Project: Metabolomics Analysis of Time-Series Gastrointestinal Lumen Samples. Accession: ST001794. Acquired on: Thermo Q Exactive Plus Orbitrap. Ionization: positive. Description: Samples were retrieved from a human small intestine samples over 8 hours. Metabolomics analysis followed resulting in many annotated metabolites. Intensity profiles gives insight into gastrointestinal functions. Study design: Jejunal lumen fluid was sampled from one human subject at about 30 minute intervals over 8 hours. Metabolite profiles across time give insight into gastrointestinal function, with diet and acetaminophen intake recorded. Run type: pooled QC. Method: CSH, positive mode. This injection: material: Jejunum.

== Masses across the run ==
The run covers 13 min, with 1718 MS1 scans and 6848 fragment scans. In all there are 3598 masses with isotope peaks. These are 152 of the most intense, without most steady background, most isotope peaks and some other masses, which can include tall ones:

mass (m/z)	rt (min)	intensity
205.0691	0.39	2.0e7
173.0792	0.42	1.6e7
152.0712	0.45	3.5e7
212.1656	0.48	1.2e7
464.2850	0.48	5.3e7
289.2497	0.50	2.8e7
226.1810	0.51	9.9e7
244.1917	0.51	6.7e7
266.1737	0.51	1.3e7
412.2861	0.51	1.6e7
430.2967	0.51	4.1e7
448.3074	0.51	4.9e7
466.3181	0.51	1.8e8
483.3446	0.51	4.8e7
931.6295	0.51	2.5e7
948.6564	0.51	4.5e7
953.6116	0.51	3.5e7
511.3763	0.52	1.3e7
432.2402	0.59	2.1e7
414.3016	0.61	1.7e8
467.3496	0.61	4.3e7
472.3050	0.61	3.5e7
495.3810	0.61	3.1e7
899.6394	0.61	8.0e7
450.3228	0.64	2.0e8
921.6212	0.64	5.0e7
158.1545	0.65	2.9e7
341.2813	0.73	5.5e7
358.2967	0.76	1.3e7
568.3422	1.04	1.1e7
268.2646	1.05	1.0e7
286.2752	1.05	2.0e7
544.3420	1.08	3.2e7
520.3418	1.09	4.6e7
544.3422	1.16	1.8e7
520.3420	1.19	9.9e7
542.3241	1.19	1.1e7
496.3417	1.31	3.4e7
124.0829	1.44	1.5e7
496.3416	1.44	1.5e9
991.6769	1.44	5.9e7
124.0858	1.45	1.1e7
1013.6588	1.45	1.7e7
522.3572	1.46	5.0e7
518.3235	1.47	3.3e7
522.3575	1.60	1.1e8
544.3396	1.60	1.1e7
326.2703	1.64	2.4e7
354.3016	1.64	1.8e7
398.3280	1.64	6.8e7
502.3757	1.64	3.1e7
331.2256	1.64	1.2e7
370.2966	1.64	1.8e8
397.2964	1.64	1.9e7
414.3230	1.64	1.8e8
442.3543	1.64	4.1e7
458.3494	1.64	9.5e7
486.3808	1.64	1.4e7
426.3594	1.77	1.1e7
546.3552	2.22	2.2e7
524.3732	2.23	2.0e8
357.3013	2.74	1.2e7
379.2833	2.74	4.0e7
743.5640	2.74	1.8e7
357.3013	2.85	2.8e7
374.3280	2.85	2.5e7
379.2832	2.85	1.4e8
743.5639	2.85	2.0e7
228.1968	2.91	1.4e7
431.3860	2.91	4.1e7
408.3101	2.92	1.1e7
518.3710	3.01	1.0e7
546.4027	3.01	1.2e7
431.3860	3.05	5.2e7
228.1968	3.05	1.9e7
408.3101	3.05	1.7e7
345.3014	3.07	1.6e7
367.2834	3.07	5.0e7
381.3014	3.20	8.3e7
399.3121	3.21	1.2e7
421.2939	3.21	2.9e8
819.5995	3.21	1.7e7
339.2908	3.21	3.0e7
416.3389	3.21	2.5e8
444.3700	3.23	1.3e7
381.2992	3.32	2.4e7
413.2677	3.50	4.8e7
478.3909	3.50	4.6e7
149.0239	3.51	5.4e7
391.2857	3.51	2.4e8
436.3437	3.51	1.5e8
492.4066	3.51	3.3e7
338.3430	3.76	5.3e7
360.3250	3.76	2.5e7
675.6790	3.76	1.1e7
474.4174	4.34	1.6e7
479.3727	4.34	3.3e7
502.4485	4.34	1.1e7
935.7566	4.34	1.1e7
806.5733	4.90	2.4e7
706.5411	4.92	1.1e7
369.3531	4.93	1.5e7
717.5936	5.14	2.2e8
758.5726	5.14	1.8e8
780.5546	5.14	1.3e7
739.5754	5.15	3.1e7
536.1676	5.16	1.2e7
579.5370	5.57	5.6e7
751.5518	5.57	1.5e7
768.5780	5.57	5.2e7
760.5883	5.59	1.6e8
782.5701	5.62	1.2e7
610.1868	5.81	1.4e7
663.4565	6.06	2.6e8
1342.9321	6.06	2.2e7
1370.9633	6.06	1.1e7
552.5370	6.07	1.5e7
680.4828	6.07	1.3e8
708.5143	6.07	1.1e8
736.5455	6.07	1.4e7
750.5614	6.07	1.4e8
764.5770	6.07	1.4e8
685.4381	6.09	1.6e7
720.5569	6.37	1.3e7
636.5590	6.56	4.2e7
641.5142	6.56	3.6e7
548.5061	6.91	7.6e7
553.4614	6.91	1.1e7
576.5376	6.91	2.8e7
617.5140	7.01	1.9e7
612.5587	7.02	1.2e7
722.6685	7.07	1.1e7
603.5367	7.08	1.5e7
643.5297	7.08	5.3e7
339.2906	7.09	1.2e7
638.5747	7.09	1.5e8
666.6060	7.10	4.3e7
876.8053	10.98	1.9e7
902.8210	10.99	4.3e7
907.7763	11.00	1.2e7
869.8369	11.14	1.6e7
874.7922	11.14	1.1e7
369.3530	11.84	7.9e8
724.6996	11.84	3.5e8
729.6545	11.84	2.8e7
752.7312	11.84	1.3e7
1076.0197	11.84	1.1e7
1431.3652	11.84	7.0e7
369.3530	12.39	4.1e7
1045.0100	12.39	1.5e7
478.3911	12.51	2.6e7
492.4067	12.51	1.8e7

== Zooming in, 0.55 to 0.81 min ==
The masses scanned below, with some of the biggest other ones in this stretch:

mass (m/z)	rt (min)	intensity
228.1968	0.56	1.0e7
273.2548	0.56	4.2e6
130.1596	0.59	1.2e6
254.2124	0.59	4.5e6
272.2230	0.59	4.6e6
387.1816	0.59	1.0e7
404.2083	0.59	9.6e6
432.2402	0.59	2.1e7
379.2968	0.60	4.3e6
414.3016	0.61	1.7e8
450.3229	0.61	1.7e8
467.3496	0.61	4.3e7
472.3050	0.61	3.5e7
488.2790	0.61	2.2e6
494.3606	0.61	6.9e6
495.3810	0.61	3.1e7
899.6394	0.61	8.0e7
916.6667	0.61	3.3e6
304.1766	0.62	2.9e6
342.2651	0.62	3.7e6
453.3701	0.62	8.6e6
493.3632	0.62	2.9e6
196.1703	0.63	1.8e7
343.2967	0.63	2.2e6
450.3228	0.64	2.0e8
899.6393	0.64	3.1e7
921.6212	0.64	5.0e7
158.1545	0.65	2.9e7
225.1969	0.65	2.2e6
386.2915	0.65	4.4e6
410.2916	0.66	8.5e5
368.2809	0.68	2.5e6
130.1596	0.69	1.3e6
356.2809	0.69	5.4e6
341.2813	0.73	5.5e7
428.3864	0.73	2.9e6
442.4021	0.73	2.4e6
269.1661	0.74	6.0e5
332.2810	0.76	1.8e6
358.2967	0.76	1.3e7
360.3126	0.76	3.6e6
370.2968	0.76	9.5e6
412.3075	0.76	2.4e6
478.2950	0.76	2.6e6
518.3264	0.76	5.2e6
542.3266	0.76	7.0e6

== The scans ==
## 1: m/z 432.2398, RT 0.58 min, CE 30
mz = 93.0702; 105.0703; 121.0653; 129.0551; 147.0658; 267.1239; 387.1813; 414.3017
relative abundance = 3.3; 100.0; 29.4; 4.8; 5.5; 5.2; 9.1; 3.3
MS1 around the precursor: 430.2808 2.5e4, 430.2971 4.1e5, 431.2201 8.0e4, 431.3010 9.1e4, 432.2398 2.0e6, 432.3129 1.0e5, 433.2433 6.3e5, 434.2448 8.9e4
Tentative composition C24H34NO6+. Estimated probability 0.85.
Peaks: 105.0703 = C8H9+; 121.0653 = C8H9O+; 129.0551 = C6H9O3+; 147.0658 = C6H11O4+; 267.1239 = C14H19O5+ (C10H15NO lost); 387.1813 = C22H27O6+ (C2H7N lost)

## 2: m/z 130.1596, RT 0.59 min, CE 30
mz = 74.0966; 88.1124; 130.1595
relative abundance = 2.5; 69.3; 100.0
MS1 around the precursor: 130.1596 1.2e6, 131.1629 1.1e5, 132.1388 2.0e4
Composition C8H20N+; not identified further. Estimated probability 1.00. Likely class: Organonitrogen compounds.
Peaks: 88.1124 = C5H14N+ (C3H6 lost); 130.1595 = precursor

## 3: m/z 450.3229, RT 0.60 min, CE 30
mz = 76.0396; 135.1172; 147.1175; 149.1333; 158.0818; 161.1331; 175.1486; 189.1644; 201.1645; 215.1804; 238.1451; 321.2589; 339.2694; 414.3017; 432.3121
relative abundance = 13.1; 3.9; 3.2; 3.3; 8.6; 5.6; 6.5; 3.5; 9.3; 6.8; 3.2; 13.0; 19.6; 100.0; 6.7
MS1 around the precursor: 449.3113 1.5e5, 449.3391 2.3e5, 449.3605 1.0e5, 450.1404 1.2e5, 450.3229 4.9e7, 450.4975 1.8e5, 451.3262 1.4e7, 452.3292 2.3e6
Putatively Glycoursodeoxycholic acid (C26H43NO5, [M+H]+): CC(CCC(=O)NCC(=O)O)C1CCC2C3C(O)CC4CC(O)CCC4(C)C3CCC12C The spectrum does not separate it from glycodeoxycholic acid (CC(CCC(=O)NCC(=O)O)C1CCC2C3CCC4CC(O)CCC4(C)C3CC(O)C12C).
Peaks: 76.0396 = C2H6NO2+; 135.1172 = C10H15+; 147.1175 = C11H15+; 149.1333 = C11H17+; 158.0818 = C7H12NO3+; 161.1331 = C12H17+; 175.1486 = C13H19+; 189.1644 = C14H21+; 201.1645 = C15H21+; 215.1804 = C16H23+; 238.1451 = C13H20NO3+; 321.2589 = C24H33+; 339.2694 = C24H35O+; 414.3017 = C26H40NO3+ (2 H2O lost); 432.3121 = C26H42NO4+ (H2O lost)

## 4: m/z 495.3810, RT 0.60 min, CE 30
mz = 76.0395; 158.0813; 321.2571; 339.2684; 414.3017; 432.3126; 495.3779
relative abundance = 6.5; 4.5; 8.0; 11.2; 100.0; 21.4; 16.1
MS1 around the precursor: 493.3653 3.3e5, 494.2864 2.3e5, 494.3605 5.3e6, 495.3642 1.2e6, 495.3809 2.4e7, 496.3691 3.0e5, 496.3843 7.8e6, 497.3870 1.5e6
Likely formula C28H47NO5 ([M+NH4]+, ion C28H51N2O5+). Estimated probability 0.74. Likely class: Steroids and steroid derivatives.
Peaks: 76.0395 = C2H6NO2+; 158.0813 = C7H12NO3+; 414.3017 = C26H40NO3+; 432.3126 = C26H42NO4+; 495.3779 = precursor
Candidates for C28H47NO5 [M+NH4]+, with the chance of each: CCOC(=O)CNC(=O)CCC(C)C1CCC2C3CCC4CC(O)CCC4(C)C3CC(O)C12C (6%); CCOC(=O)CNC(=O)CCC(C)C1CCC2C3C(O)CC4CC(O)CCC4(C)C3CCC12C (6%); CCOC1CCC2(C)C(C1)CC(O)C1C2CCC2(C)C(C(C)CCC(=O)NCC(=O)O)CCC12 (in silico) (3%); not listed (85%)

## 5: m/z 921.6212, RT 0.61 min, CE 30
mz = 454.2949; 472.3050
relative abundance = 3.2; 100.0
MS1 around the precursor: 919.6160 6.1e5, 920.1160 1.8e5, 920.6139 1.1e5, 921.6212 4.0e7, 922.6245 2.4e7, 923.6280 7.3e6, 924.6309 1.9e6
Composition C52H86N2NaO10+; not identified further. Estimated probability 0.99. Likely class: Steroids and steroid derivatives.
Peaks: 472.3050 = C26H43NNaO5+

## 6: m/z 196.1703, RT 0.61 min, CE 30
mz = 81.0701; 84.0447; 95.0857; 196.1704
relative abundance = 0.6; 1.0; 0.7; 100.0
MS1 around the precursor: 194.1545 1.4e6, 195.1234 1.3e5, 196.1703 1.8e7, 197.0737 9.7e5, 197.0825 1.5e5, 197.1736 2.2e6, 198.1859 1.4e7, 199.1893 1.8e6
Composition C12H22NO+; not identified further. Estimated probability 1.00.
Peaks: 81.0701 = C6H9+ (C6H13NO lost); 84.0447 = C4H6NO+ (C8H16 lost); 95.0857 = C7H11+ (C5H11NO lost); 196.1704 = precursor

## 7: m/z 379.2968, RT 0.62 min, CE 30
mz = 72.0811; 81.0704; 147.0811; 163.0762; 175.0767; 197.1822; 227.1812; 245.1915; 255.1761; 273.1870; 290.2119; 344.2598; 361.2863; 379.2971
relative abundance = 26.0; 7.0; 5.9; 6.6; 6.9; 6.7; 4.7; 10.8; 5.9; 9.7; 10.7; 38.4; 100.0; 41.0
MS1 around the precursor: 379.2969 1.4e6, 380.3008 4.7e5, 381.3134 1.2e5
Likely formula C22H38N2O3 ([M+H]+, ion C22H39N2O3+). Estimated probability 0.89.
Peaks: 72.0811 = C4H10N+; 81.0704 = C6H9+; 147.0811 = C10H11O+; 163.0762 = C10H11O2+; 175.0767 = C11H11O2+; 245.1915 = C17H25O+ (C5H14N2O2 lost); 290.2119 = C18H28NO2+ (C4H11NO lost); 344.2598 = C22H34NO2+ (H2O + NH3 lost); 361.2863 = C22H37N2O2+ (H2O lost); 379.2971 = precursor

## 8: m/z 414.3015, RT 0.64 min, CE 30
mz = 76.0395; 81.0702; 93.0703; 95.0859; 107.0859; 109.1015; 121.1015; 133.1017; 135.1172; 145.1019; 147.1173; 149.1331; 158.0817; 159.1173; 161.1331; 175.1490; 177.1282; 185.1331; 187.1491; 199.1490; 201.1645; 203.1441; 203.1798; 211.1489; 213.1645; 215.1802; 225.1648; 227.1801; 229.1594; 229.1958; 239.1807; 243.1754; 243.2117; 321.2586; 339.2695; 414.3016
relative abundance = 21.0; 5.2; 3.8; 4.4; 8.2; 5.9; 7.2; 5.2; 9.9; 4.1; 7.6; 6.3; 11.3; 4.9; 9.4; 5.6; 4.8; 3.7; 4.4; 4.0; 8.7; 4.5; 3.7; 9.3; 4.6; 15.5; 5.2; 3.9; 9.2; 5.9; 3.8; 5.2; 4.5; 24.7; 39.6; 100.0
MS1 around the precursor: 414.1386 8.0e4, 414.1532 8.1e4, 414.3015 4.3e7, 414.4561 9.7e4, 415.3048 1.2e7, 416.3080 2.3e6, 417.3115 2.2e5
Elutes with scan 3, and together they fit one molecule, C26H43NO5, as [M+H]+ there and [M+H-2H2O]+ here. That would make the ion C26H40NO3+.
Peaks: 76.0395 = C2H6NO2+; 81.0702 = C6H9+; 93.0703 = C7H9+; 95.0859 = C7H11+; 107.0859 = C8H11+; 109.1015 = C8H13+; 121.1015 = C9H13+; 133.1017 = C10H13+; 135.1172 = C10H15+; 145.1019 = C11H13+; 147.1173 = C11H15+; 149.1331 = C11H17+; 158.0817 = C7H12NO3+; 159.1173 = C12H15+; 161.1331 = C12H17+; 175.1490 = C13H19+; 177.1282 = C12H17O+; 185.1331 = C14H17+; 187.1491 = C14H19+; 199.1490 = C15H19+; 201.1645 = C15H21+; 203.1441 = C14H19O+; 203.1798 = C15H23+; 211.1489 = C16H19+; 213.1645 = C16H21+; 215.1802 = C16H23+ (C10H17NO3 lost); 225.1648 = C17H21+ (C9H19NO3 lost); 227.1801 = C17H23+ (C9H17NO3 lost); 229.1594 = C16H21O+ (C10H19NO2 lost); 229.1958 = C17H25+ (C9H15NO3 lost); 239.1807 = C18H23+ (C8H17NO3 lost); 243.1754 = C17H23O+ (C9H17NO2 lost); 243.2117 = C18H27+ (C8H13NO3 lost); 321.2586 = C24H33+ (C2H7NO3 lost); 339.2695 = C24H35O+ (C2H5NO2 lost); 414.3016 = precursor

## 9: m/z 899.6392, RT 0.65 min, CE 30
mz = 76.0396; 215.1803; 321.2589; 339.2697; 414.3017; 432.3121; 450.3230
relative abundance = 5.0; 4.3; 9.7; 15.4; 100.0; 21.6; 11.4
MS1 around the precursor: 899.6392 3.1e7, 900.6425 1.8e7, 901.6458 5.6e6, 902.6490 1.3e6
Composition C52H87N2O10+; not identified further. Estimated probability 1.00. Likely class: Steroids and steroid derivatives.
Peaks: 76.0396 = C2H6NO2+; 215.1803 = C16H23+; 321.2589 = C24H33+; 339.2697 = C24H35O+; 414.3017 = C26H40NO3+; 432.3121 = C26H42NO4+; 450.3230 = C26H44NO5+

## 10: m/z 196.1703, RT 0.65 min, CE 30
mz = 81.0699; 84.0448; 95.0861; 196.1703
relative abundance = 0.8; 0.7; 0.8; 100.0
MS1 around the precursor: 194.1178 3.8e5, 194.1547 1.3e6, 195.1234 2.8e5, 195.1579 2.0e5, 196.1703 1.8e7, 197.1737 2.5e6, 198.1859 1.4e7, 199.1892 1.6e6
Composition C12H22NO+; not identified further. Estimated probability 1.00.
Peaks: 81.0699 = C6H9+ (C6H13NO lost); 84.0448 = C4H6NO+ (C8H16 lost); 95.0861 = C7H11+ (C5H11NO lost); 196.1703 = precursor

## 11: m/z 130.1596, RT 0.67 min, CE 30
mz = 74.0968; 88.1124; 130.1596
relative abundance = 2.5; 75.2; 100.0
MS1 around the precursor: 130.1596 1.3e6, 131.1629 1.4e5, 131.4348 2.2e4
Composition C8H20N+; not identified further. Estimated probability 1.00. Likely class: Organonitrogen compounds.
Peaks: 88.1124 = C5H14N+ (C3H6 lost); 130.1596 = precursor

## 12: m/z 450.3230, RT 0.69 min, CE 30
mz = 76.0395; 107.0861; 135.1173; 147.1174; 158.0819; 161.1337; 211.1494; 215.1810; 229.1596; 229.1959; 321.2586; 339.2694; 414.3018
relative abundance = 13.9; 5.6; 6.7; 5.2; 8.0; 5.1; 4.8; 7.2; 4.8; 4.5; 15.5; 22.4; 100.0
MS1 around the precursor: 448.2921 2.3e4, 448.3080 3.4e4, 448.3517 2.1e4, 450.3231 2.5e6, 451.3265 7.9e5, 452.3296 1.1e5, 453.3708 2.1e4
Glycoursodeoxycholic acid, CC(CCC(=O)NCC(=O)O)C1CCC2C3C(O)CC4CC(O)CCC4(C)C3CCC12C or a close isomer (C26H43NO5, [M+H]+). Estimated probability 0.99. Likely class: Steroids and steroid derivatives.
Peaks: 76.0395 = C2H6NO2+; 107.0861 = C8H11+; 135.1173 = C10H15+; 147.1174 = C11H15+; 158.0819 = C7H12NO3+; 161.1337 = C12H17+; 211.1494 = C16H19+; 215.1810 = C16H23+; 229.1596 = C16H21O+; 229.1959 = C17H25+; 321.2586 = C24H33+; 339.2694 = C24H35O+; 414.3018 = C26H40NO3+ (2 H2O lost)

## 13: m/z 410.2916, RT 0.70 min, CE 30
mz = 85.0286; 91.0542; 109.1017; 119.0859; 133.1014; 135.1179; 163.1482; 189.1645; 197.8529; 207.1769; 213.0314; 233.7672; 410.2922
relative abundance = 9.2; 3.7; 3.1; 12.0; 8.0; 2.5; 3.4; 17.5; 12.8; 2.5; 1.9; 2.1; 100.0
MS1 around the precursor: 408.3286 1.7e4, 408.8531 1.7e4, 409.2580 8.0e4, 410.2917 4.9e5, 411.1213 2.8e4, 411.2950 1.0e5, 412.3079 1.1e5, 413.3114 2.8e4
Composition C23H40NO5+; not identified further. This scan alone may not settle the call. Estimated probability 0.96.
Peaks: 85.0286 = C4H5O2+; 91.0542 = C7H7+; 109.1017 = C8H13+; 119.0859 = C9H11+; 133.1014 = C10H13+; 135.1179 = C10H15+; 163.1482 = C12H19+; 189.1645 = C14H21+; 410.2922 = precursor

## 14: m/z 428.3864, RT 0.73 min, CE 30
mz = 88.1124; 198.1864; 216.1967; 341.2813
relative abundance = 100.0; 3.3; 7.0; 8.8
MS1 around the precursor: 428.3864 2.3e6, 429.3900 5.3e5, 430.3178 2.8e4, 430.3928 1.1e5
Level 4: C24H49N3O3 | [M+H]+.
Peaks: 88.1124 = C5H14N+; 216.1967 = C12H26NO2+; 341.2813 = C19H37N2O3+ (C5H13N lost)

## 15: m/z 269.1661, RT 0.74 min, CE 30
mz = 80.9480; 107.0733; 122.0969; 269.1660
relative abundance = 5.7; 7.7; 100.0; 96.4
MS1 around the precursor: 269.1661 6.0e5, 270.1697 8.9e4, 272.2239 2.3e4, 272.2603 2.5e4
Likely formula C17H20N2O ([M+H]+, ion C17H21N2O+). Estimated probability 0.98. Likely class: Benzene and substituted derivatives.
Peaks: 122.0969 = C8H12N+ (C9H9NO lost); 269.1660 = precursor

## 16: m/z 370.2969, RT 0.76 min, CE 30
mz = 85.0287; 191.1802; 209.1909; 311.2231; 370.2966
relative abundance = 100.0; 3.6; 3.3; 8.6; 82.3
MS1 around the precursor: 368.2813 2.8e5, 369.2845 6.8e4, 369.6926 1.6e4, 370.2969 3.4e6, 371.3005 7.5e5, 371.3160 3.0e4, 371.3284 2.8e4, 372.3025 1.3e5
Level 3: CAR 14:1 | C21H39NO4 | [M+H]+. The chain is known only by its carbons and double bonds.
Peaks: 85.0287 = C4H5O2+; 311.2231 = C18H31O4+ (C3H9N lost); 370.2966 = precursor

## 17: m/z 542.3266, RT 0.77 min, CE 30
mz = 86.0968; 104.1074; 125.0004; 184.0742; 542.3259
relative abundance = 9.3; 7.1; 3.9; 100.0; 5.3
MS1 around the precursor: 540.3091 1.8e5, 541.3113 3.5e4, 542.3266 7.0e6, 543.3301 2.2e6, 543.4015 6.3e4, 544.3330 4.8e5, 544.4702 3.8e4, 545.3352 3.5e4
Fragments are those of a lysophosphatidylcholine. Mass fits LPC 20:5, C28H48NO7P, as [M+H]+.
Peaks: 86.0968 = C5H12N+; 104.1074 = C5H14NO+; 184.0742 = C5H15NO4P+; 542.3259 = precursor

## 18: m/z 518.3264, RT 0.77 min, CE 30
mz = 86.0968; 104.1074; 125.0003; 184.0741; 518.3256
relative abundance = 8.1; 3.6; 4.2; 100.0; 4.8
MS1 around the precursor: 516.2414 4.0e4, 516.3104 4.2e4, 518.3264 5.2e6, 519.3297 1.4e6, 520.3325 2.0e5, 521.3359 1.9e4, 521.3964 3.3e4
LPC 18:3, C26H48NO7P, [M+H]+; lysophosphatidylcholine by its class-specific fragments.
Peaks: 86.0968 = C5H12N+; 125.0003 = C2H6O4P+; 184.0741 = C5H15NO4P+; 518.3256 = precursor

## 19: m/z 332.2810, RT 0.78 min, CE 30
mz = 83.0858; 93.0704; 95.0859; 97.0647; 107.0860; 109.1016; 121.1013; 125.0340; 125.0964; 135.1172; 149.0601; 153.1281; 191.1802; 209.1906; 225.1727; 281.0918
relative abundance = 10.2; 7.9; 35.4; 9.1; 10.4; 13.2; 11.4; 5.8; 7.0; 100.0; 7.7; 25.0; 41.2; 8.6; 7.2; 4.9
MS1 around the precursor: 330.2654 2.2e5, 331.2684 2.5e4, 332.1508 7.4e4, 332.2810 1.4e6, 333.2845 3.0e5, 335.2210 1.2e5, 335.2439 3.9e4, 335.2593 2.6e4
Composition C18H38NO4+; not identified further. Estimated probability 0.98.
Peaks: 83.0858 = C6H11+; 93.0704 = C7H9+; 95.0859 = C7H11+; 97.0647 = C6H9O+; 107.0860 = C8H11+; 109.1016 = C8H13+; 121.1013 = C9H13+; 125.0964 = C8H13O+; 135.1172 = C10H15+; 153.1281 = C10H17O+

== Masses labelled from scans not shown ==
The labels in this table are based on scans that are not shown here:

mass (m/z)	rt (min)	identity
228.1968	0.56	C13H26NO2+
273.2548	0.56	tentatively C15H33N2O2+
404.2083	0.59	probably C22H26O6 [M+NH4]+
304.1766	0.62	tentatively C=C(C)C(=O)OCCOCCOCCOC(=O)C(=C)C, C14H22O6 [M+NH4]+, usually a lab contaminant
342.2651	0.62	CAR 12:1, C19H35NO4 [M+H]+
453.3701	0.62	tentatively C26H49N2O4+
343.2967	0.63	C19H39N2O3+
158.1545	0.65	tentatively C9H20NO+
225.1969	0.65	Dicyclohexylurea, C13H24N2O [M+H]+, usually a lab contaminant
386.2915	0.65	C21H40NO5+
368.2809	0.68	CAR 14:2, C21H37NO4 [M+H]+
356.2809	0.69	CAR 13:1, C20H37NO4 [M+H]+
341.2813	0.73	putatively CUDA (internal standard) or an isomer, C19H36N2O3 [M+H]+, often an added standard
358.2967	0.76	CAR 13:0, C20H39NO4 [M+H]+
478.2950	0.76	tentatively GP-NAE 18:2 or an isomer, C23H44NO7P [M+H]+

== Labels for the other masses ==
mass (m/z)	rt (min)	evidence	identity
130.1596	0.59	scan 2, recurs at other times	C8H20N+ (perhaps background, or a peak's tail)
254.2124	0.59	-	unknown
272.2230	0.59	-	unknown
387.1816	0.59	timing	probably [M+H]+ of the molecule that gives 404.2083 (C22H26O6)
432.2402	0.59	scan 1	tentatively C24H34NO6+
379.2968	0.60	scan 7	probably C22H38N2O3 [M+H]+
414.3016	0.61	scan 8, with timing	probably [M+H-2H2O]+ of the molecule that gives 450.3229 (putatively Glycoursodeoxycholic acid or an isomer)
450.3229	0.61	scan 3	putatively Glycoursodeoxycholic acid or an isomer, C26H43NO5 [M+H]+
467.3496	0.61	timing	probably [M+NH4]+ of the molecule that gives 450.3229 (putatively Glycoursodeoxycholic acid or an isomer)
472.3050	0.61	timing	probably [M+Na]+ of the molecule that gives 450.3229 (putatively Glycoursodeoxycholic acid or an isomer)
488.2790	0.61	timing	probably [M+K]+ of the molecule that gives 450.3229 (putatively Glycoursodeoxycholic acid or an isomer)
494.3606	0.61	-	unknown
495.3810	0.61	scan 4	probably C28H47NO5 [M+NH4]+
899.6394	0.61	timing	probably [2M+H]+ of the molecule that gives 450.3229 (putatively Glycoursodeoxycholic acid or an isomer)
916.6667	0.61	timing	probably [2M+NH4]+ of the molecule that gives 450.3229 (putatively Glycoursodeoxycholic acid or an isomer)
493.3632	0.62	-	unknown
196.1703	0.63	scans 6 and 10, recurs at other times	C12H22NO+ (perhaps background, or a peak's tail)
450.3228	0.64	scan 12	Glycoursodeoxycholic acid or an isomer, C26H43NO5 [M+H]+
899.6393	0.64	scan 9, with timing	probably [2M+H]+ of the molecule that gives 450.3228 (Glycoursodeoxycholic acid or an isomer)
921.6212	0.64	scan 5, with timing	probably [2M+Na]+ of the molecule that gives 450.3228 (Glycoursodeoxycholic acid or an isomer)
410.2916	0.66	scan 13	probably C23H40NO5+
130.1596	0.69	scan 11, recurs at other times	C8H20N+ (perhaps background, or a peak's tail)
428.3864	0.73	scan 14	probably C24H49N3O3 [M+H]+
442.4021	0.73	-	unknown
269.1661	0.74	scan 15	probably C17H20N2O [M+H]+
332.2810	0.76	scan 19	C18H38NO4+
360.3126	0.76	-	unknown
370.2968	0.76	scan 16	CAR 14:1, C21H39NO4 [M+H]+
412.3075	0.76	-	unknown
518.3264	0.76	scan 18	LPC 18:3, C26H48NO7P [M+H]+
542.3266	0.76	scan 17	LPC 20:5, C28H48NO7P [M+H]+

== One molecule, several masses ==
- At 0.59 min, 2 masses probably come from one molecule, C22H26O6: 404.2083 [M+NH4]+ and 387.1816 [M+H]+.
- At 0.61 min, 7 masses probably come from one molecule, putatively Glycoursodeoxycholic acid or an isomer (C26H43NO5): 450.3229 [M+H]+, 472.3050 [M+Na]+, 467.3496 [M+NH4]+, 488.2790 [M+K]+, 414.3016 [M+H-2H2O]+, 899.6394 [2M+H]+ and 916.6667 [2M+NH4]+.
- At 0.64 min, 3 masses probably come from one molecule, Glycoursodeoxycholic acid or an isomer (C26H43NO5): 450.3228 [M+H]+, 899.6393 [2M+H]+ and 921.6212 [2M+Na]+.